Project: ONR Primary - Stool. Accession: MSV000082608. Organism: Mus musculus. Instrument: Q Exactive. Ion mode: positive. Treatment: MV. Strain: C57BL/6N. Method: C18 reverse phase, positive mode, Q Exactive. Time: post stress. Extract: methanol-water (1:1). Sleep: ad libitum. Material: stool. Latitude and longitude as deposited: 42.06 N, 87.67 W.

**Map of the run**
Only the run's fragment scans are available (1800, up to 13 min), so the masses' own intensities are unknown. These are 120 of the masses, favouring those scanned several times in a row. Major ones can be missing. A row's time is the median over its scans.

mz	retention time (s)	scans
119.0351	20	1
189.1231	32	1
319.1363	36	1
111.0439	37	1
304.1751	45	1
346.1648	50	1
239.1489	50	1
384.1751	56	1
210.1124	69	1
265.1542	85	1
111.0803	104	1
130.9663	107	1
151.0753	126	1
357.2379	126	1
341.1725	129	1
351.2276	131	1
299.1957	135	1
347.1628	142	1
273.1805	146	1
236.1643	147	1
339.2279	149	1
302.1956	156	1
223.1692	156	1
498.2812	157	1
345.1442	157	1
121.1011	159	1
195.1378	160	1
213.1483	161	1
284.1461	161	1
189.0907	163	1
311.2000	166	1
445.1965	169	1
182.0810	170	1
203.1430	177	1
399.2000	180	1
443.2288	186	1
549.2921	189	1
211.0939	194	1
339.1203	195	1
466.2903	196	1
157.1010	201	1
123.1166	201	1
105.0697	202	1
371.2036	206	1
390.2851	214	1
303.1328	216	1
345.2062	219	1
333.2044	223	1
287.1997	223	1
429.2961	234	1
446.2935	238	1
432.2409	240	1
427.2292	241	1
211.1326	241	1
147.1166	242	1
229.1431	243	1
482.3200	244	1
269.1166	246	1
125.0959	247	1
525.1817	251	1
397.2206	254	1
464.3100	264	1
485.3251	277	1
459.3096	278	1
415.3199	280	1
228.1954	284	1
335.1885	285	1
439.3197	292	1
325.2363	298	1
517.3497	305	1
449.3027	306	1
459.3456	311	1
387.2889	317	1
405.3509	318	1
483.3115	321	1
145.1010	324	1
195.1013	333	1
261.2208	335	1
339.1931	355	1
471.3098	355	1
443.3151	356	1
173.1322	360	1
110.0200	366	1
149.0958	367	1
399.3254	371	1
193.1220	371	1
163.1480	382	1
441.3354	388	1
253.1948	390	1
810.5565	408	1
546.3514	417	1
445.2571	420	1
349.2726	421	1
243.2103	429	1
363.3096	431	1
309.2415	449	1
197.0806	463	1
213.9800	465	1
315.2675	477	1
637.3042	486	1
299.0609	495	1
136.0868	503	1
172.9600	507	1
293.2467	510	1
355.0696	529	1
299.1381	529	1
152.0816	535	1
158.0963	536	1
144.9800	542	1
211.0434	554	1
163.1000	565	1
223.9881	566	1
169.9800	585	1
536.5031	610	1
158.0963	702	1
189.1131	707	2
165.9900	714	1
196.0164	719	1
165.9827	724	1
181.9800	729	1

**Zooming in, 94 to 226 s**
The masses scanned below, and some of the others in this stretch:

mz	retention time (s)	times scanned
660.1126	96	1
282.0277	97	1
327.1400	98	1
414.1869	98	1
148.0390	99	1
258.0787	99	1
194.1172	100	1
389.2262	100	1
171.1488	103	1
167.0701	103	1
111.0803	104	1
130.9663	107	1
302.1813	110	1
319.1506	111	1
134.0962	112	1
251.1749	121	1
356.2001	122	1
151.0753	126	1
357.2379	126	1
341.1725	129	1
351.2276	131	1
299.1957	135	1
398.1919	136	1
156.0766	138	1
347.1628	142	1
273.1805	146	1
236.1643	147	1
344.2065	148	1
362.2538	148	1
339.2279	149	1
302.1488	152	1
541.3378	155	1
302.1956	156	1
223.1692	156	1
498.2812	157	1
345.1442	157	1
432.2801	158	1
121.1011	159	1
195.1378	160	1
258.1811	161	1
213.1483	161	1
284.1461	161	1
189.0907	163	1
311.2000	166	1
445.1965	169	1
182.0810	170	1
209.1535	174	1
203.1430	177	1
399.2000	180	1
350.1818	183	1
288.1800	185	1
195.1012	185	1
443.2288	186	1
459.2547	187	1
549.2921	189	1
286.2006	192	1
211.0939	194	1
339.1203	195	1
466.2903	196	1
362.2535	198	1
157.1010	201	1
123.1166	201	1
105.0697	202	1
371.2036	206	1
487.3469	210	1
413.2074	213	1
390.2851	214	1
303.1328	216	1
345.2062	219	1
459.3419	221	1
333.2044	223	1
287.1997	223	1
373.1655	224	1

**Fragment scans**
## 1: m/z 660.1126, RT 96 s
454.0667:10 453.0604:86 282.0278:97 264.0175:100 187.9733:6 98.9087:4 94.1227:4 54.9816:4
Formula candidates: C20H32NNaO20P+ 0.19. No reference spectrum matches.

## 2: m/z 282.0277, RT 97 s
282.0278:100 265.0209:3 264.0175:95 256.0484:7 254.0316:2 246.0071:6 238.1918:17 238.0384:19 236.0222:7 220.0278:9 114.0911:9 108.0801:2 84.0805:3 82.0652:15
Mass differences fit H2O to 264.0175, CO2 to 238.0384. Formula candidates: C8H12NO8S+ 0.81. Top candidate: [M+H]+ of C8H11NO8S. Assuming C8H12NO8S+: assigned product ions: 264.0175 C8H10NO7S+, 246.0071 C8H8NO6S+, 238.0384 C7H12NO6S+, 236.0222 C7H10NO6S+, 220.0278 C7H10NO5S+, 114.0911 C6H12NO+, 82.0652 C5H8N+. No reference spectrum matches.

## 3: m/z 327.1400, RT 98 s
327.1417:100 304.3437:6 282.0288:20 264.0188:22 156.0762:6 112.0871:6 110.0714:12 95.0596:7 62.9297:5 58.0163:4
Small ions: 156.0762 C6H10N3O2+, 110.0714 C5H8N3+, 95.0596 C5H7N2+. No formula scored well. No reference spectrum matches.

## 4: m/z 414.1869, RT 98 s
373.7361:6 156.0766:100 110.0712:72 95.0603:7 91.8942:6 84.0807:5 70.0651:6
Best ion formula, uncertain: C18H28N3O8+. A better scan would help confirm this.
Ranked candidates for C18H27N3O8 [M+H]+: CC(C)OC(=O)CC(O)(CC(=O)NC(Cc1cnc[nH]1)C(=O)O)C(=O)OC(C)C (in silico) 10% | CC(C)OC(=O)CC(O)(CC(=O)OC(C)C)C(=O)NC(Cc1cnc[nH]1)C(=O)O (in silico) 3% | none of these 87%
Peaks: m/z 156.0766 C6H10N3O2+ | m/z 110.0712 C5H8N3+ | m/z 95.0603 C5H7N2+ | m/z 84.0807 C5H10N+ | m/z 70.0651 C4H8N+

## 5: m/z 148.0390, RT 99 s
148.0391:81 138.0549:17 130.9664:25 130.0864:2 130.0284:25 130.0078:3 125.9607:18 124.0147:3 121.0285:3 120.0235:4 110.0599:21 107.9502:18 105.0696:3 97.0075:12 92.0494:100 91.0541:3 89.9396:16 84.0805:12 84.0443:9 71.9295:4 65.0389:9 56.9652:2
Composition C8H6NO2+; not identified further.

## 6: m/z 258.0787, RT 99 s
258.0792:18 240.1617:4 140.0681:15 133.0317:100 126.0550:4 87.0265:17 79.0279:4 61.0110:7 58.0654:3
Formula candidates: C11H16NO4S+ 0.72. Top candidate: [M+H]+ of C11H15NO4S. Assuming C11H16NO4S+: fragment formulas: 133.0317 C5H9O2S+, 126.0550 C6H8NO2+, 87.0265 C4H7S+, 61.0110 C2H5S+. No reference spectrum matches.

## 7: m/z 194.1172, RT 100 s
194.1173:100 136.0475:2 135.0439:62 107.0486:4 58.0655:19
Ion C11H16NO2+, likely [M]+ of C11H16NO2; structure open.
Ranked candidates for C11H16NO2 [M]+: (4-carboxyphenyl)methyl-trimethylazanium, C[N+](C)(C)Cc1ccc(C(=O)O)cc1 50% | (3-carboxyphenyl)methyl-trimethylazanium, C[N+](C)(C)Cc1cccc(C(=O)O)c1 6% | none of these 44%
Peaks: m/z 194.1173 precursor | m/z 135.0439 C8H7O2+ loss of C3H9N | m/z 107.0486 C7H7O+ loss of C4H9NO | m/z 58.0655 C3H8N+ loss of C8H8O2

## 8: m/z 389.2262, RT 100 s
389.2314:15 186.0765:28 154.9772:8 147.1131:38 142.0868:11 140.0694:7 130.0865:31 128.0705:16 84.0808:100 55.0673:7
Ion C18H33N2O7+, likely [M+H]+ of C18H32N2O7; structure open. A better scan would help confirm this.
Peaks: m/z 389.2314 precursor | m/z 186.0765 C8H12NO4+ | m/z 147.1131 C6H15N2O2+ | m/z 142.0868 C7H12NO2+ | m/z 130.0865 C6H12NO2+ | m/z 128.0705 C6H10NO2+ | m/z 84.0808 C5H10N+

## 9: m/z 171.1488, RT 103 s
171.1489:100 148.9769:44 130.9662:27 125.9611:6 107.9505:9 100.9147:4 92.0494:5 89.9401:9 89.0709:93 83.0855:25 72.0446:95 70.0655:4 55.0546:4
[M+H]+ of C9H18N2O; best candidate, uncertain: 3-Cyclohexyl-1,1-dimethylurea, CN(C)C(=O)NC1CCCCC1.
Ranked candidates for C9H18N2O [M+H]+: 3-Cyclohexyl-1,1-dimethylurea, CN(C)C(=O)NC1CCCCC1 59% | none of these 41%
Peaks: m/z 171.1489 precursor | m/z 92.0494 C6H6N+ | m/z 89.0709 C3H9N2O+ loss of C6H10 | m/z 83.0855 C6H11+ loss of C3H8N2O | m/z 72.0446 C3H6NO+ loss of C6H13N | m/z 70.0655 C4H8N+ loss of C5H11NO

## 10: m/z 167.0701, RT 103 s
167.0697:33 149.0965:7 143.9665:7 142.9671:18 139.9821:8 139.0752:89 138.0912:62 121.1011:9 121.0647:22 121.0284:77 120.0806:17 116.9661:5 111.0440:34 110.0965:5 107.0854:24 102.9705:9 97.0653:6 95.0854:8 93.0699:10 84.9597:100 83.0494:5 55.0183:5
Mass differences fit CO to 139.0752, CH2O2 to 121.0647, C2H6O to 121.0284, C2H2O3 to 93.0699. Small ions: 121.0647 C8H9O+, 111.0440 C6H7O2+, 107.0854 C8H11+, 97.0653 C6H9O+, 95.0854 C7H11+, 93.0699 C7H9+, 83.0494 C5H7O+. No formula scored well. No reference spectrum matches.

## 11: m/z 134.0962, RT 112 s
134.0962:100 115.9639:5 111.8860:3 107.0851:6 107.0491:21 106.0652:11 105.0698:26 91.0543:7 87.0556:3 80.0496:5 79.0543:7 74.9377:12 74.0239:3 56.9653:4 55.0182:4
Composition C9H12N+; not identified further. May be an in-source fragment.
Peaks: m/z 134.0962 precursor | m/z 107.0851 C8H11+ loss of HCN | m/z 106.0652 C7H8N+ loss of C2H4 | m/z 105.0698 C8H9+ loss of CH3N | m/z 91.0543 C7H7+ loss of C2H5N | m/z 80.0496 C5H6N+ loss of C4H6 | m/z 79.0543 C6H7+ loss of C3H5N

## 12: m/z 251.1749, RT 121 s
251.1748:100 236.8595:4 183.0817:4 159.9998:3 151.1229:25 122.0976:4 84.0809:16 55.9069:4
Composition C14H23N2O2+; not identified further.
Peaks: m/z 251.1748 precursor | m/z 151.1229 C9H15N2+ loss of C5H8O2 | m/z 84.0809 C5H10N+ loss of C9H13NO2

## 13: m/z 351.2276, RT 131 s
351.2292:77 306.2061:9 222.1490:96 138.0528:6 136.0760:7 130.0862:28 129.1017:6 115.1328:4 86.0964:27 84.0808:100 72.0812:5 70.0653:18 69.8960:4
C19H31N2O4+ fits the precursor's mass; [M+H]+ of C19H30N2O4. Structure not assigned.
Peaks: m/z 351.2292 precursor | m/z 306.2061 C18H28NO3+ loss of CH3NO | m/z 222.1490 C13H20NO2+ loss of C6H11NO2 | m/z 136.0760 C8H10NO+ | m/z 130.0862 C6H12NO2+ | m/z 129.1017 C6H13N2O+ | m/z 86.0964 C5H12N+ | m/z 84.0808 C5H10N+ | m/z 72.0812 C4H10N+ | m/z 70.0653 C4H8N+

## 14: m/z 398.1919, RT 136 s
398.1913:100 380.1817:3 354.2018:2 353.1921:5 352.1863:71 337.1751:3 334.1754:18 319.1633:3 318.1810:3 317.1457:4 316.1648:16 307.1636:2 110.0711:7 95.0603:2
Best ion formula, uncertain: C18H28N3O7+.
Peaks: m/z 398.1913 precursor | m/z 352.1863 C17H26N3O5+ loss of CH2O2 | m/z 334.1754 C17H24N3O4+ loss of CH2O2 + H2O | m/z 316.1648 C17H22N3O3+ | m/z 110.0711 C5H8N3+

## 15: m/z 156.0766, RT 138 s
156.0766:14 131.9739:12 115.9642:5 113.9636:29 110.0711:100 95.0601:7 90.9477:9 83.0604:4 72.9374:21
[M+H]+ of C6H9N3O2; best candidate, uncertain: histidine, NC(Cc1c[nH]cn1)C(=O)O. Class: Carboxylic acids and derivatives.
Ranked candidates for C6H9N3O2 [M+H]+: histidine, NC(Cc1c[nH]cn1)C(=O)O 60% | none of these 40%
Peaks: m/z 156.0766 precursor | m/z 110.0711 C5H8N3+ loss of CH2O2 | m/z 95.0601 C5H7N2+ loss of CH3NO2 | m/z 83.0604 C4H7N2+ loss of C2H3NO2

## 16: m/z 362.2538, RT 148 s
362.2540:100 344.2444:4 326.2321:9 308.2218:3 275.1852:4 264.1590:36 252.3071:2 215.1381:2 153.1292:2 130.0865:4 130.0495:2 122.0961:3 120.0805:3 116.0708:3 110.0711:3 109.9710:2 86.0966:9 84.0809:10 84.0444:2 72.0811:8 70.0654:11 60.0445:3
Level 4: C18H35NO6 | [M+H]+.
Peaks: m/z 362.2540 precursor | m/z 344.2444 C18H34NO5+ loss of H2O | m/z 326.2321 C18H32NO4+ loss of 2 H2O | m/z 308.2218 C18H30NO3+ loss of 3 H2O | m/z 275.1852 C14H27O5+ loss of C4H9NO | m/z 264.1590 C15H22NO3+ | m/z 130.0865 C6H12NO2+ | m/z 130.0495 C5H8NO3+ | m/z 122.0961 C8H12N+ | m/z 120.0805 C8H10N+ | m/z 116.0708 C5H10NO2+ | m/z 86.0966 C5H12N+ | m/z 84.0809 C5H10N+ | m/z 84.0444 C4H6NO+ | m/z 72.0811 C4H10N+ | m/z 70.0654 C4H8N+ | m/z 60.0445 C2H6NO+

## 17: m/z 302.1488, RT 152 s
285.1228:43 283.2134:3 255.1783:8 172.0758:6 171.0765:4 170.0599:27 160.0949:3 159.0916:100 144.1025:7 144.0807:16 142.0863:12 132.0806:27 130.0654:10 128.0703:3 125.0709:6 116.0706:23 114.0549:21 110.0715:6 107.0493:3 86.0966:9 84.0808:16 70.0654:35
Composition C16H20N3O3+; not identified further. Class: Carboxylic acids and derivatives.
Peaks: m/z 285.1228 C16H17N2O3+ loss of NH3 | m/z 172.0758 C11H10NO+ loss of C5H10N2O2 | m/z 170.0599 C11H8NO+ loss of C5H12N2O2 | m/z 159.0916 C10H11N2+ loss of C6H9NO3 | m/z 144.1025 C7H14NO2+ loss of C9H6N2O | m/z 144.0807 C10H10N+ loss of C6H10N2O3 | m/z 142.0863 C7H12NO2+ loss of C9H8N2O | m/z 132.0806 C9H10N+ loss of C7H10N2O3 | m/z 130.0654 C9H8N+ loss of C7H12N2O3 | m/z 125.0709 C6H9N2O+ loss of C10H11NO2 | m/z 116.0706 C5H10NO2+ loss of C11H10N2O | m/z 114.0549 C5H8NO2+ loss of C11H12N2O | m/z 110.0715 C5H8N3+ loss of C11H12O3 | m/z 86.0966 C5H12N+ | m/z 84.0808 C5H10N+ | m/z 70.0654 C4H8N+

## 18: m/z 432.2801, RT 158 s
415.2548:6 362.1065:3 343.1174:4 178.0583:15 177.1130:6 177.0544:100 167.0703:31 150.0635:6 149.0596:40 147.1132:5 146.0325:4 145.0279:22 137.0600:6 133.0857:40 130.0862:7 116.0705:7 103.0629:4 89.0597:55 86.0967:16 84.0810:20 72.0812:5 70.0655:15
Composition C18H42NO10+; not identified further. Class: Organooxygen compounds.
Peaks: m/z 415.2548 C18H39O10+ loss of NH3 | m/z 177.0544 C10H9O3+ | m/z 167.0703 C9H11O3+ | m/z 149.0596 C9H9O2+ | m/z 145.0279 C9H5O2+ | m/z 137.0600 C8H9O2+ | m/z 133.0857 C6H13O3+ | m/z 89.0597 C4H9O2+

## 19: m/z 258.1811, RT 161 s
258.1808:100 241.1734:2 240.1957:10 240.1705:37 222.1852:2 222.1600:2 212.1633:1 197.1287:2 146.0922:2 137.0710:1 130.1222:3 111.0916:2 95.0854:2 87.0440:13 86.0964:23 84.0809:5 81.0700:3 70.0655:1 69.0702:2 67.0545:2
Formula only (level 4): C12H23N3O3, [M+H]+.
Peaks: m/z 258.1808 precursor | m/z 240.1705 C12H22N3O2+ loss of H2O | m/z 222.1600 C12H20N3O+ loss of 2 H2O | m/z 197.1287 C10H17N2O2+ loss of C2H7NO | m/z 146.0922 C5H12N3O2+ loss of C7H12O | m/z 130.1222 C7H16NO+ loss of C5H8N2O2 | m/z 111.0916 C6H11N2+ loss of C6H13NO3 | m/z 95.0854 C7H11+ loss of C5H13N3O3 | m/z 87.0440 C4H7O2+ loss of C8H17N3O | m/z 86.0964 C5H12N+ loss of C7H12N2O3 | m/z 84.0809 C5H10N+ loss of C7H14N2O3 | m/z 81.0700 C6H9+ loss of C6H15N3O3 | m/z 69.0702 C5H9+ loss of C7H15N3O3 | m/z 67.0545 C5H7+ loss of C7H17N3O3

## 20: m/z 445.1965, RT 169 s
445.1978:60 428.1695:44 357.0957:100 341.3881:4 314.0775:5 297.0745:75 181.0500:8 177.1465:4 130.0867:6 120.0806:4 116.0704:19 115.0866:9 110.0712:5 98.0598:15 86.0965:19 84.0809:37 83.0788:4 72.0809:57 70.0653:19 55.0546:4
Precursor ion composition C23H29N2O7+; no structure assigned.
Peaks: m/z 445.1978 precursor | m/z 428.1695 C23H26NO7+ loss of NH3 | m/z 357.0957 C19H17O7+ loss of C4H12N2 | m/z 297.0745 C17H13O5+ loss of C6H16N2O2 | m/z 181.0500 C9H9O4+ | m/z 130.0867 C6H12NO2+ | m/z 116.0704 C5H10NO2+ | m/z 115.0866 C5H11N2O+ | m/z 98.0598 C5H8NO+ | m/z 86.0965 C5H12N+ | m/z 84.0809 C5H10N+ | m/z 72.0809 C4H10N+ | m/z 70.0653 C4H8N+ | m/z 55.0546 C4H7+

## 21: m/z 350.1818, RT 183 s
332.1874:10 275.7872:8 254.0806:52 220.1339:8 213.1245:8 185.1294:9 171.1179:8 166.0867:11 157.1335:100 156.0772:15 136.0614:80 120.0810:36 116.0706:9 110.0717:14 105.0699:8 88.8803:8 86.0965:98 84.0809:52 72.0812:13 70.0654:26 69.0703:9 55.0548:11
Small ions: 157.1335 C8H17N2O+, 136.0614 C5H6N5+, 120.0810 C8H10N+, 116.0706 C5H10NO2+, 105.0699 C8H9+, 86.0965 C5H12N+, 84.0809 C5H10N+, 72.0812 C4H10N+, 70.0654 C4H8N+, 69.0703 C5H9+, 55.0548 C4H7+. Formula candidates: C16H24N5O4+ 0.29. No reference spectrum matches.

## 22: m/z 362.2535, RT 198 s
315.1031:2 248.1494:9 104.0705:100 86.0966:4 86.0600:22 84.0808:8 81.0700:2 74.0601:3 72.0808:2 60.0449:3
Precursor ion composition C18H36NO6+; no structure assigned.
Peaks: m/z 248.1494 C11H22NO5+ loss of C7H14O | m/z 104.0705 C4H10NO2+ | m/z 86.0600 C4H8NO+ | m/z 84.0808 C5H10N+

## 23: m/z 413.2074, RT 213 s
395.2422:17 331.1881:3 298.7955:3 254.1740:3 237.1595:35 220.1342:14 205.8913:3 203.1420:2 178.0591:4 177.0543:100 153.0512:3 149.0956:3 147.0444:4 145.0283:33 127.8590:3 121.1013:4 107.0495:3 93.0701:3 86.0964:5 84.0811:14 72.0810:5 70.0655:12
Ion C23H29N2O5+, likely [M+H]+ of C23H28N2O5; structure open. Class: Cinnamic acids and derivatives.
Ranked candidates for C23H28N2O5 [M+H]+: COc1cc(C=CC(=O)NCCCCNC(=O)CCc2ccc(O)cc2)ccc1O (in silico) 16% | COc1cc(C=CC(=O)N(CCCCN)C(=O)CCc2ccc(O)cc2)ccc1O (in silico) 4% | none of these 80%
Peaks: m/z 237.1595 C13H21N2O2+ loss of C10H8O3 | m/z 177.0543 C10H9O3+ | m/z 147.0444 C9H7O2+ | m/z 145.0283 C9H5O2+ | m/z 86.0964 C5H12N+ | m/z 84.0811 C5H10N+ | m/z 72.0810 C4H10N+ | m/z 70.0655 C4H8N+

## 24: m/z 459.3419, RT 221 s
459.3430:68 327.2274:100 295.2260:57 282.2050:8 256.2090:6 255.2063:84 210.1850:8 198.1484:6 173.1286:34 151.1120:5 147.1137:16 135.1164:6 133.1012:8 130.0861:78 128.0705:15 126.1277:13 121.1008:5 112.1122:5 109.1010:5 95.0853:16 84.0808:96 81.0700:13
Ion C24H47N2O6+, likely [M+H]+ of C24H46N2O6; structure open. Class: Carboxylic acids and derivatives.
Peaks: m/z 459.3430 precursor | m/z 327.2274 C17H31N2O4+ loss of C7H16O2 | m/z 295.2260 C18H31O3+ loss of C6H16N2O3 | m/z 282.2050 C16H28NO3+ loss of C8H19NO3 | m/z 255.2063 C14H27N2O2+ | m/z 210.1850 C13H24NO+ | m/z 198.1484 C11H20NO2+ | m/z 173.1286 C8H17N2O2+ | m/z 151.1120 C10H15O+ | m/z 135.1164 C10H15+ | m/z 133.1012 C10H13+ | m/z 130.0861 C6H12NO2+ | m/z 128.0705 C6H10NO2+ | m/z 126.1277 C8H16N+ | m/z 121.1008 C9H13+ | m/z 112.1122 C7H14N+ | m/z 109.1010 C8H13+ | m/z 95.0853 C7H11+ | m/z 84.0808 C5H10N+ | m/z 81.0700 C6H9+

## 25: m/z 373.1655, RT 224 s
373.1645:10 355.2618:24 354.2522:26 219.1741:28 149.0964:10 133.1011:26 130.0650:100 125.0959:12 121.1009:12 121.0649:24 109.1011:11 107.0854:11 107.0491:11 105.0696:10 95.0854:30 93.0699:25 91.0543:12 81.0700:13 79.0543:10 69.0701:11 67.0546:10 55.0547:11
Small ions: 149.0964 C10H13O+, 133.1011 C10H13+, 130.0650 C9H8N+, 125.0959 C8H13O+, 121.1009 C9H13+, 121.0649 C8H9O+, 109.1011 C8H13+, 107.0854 C8H11+, 107.0491 C7H7O+, 105.0696 C8H9+, 95.0854 C7H11+, 93.0699 C7H9+, 91.0543 C7H7+, 81.0700 C6H9+, 79.0543 C6H7+, 69.0701 C5H9+, 67.0546 C5H7+, 55.0547 C4H7+. Formula candidates: C22H21N4O2+ 0.17. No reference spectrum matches.

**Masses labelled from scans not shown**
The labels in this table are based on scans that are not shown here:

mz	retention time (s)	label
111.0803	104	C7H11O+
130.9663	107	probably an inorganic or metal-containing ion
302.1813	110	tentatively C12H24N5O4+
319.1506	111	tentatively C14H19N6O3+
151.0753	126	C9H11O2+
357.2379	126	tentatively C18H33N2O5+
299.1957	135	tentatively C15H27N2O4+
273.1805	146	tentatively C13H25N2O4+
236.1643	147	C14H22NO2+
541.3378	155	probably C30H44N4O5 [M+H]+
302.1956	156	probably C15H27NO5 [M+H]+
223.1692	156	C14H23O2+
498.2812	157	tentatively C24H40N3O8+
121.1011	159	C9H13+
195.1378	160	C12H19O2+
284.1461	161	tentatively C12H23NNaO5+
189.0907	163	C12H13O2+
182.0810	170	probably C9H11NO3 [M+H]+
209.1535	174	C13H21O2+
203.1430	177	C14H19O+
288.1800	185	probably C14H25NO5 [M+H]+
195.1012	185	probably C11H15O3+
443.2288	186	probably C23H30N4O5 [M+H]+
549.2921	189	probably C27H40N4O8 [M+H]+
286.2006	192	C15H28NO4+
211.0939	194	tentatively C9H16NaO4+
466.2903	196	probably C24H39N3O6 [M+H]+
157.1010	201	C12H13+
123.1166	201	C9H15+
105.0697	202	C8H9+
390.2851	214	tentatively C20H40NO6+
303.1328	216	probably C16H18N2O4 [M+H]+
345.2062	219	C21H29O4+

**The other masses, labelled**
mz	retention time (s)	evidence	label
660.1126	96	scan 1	not assigned
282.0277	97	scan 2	not assigned
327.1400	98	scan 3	not assigned
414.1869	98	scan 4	tentatively C18H28N3O8+
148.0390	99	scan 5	probably C8H6NO2+
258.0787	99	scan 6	not assigned
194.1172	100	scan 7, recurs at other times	probably C11H16NO2 [M]+ (perhaps background, or a peak's tail)
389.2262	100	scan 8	probably C18H32N2O7 [M+H]+
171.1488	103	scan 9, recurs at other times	tentatively 3-Cyclohexyl-1,1-dimethylurea, C9H18N2O [M+H]+ (perhaps background, or a peak's tail)
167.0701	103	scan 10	not assigned
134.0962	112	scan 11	C9H12N+
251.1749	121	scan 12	C14H23N2O2+
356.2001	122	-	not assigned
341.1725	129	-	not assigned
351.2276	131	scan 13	probably C19H30N2O4 [M+H]+
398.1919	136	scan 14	tentatively C18H28N3O7+
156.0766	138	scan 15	tentatively histidine, C6H9N3O2 [M+H]+
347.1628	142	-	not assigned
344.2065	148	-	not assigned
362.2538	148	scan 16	probably C18H35NO6 [M+H]+
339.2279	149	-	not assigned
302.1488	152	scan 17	C16H20N3O3+
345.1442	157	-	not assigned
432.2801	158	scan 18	C18H42NO10+
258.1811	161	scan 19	probably C12H23N3O3 [M+H]+
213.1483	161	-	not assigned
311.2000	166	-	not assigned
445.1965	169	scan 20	C23H29N2O7+
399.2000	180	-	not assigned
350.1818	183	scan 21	not assigned
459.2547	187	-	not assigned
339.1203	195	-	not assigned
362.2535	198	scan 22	C18H36NO6+
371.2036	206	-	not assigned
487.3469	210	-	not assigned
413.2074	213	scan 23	probably C23H28N2O5 [M+H]+
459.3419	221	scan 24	probably C24H46N2O6 [M+H]+
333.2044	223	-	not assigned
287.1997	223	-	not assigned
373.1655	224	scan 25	not assigned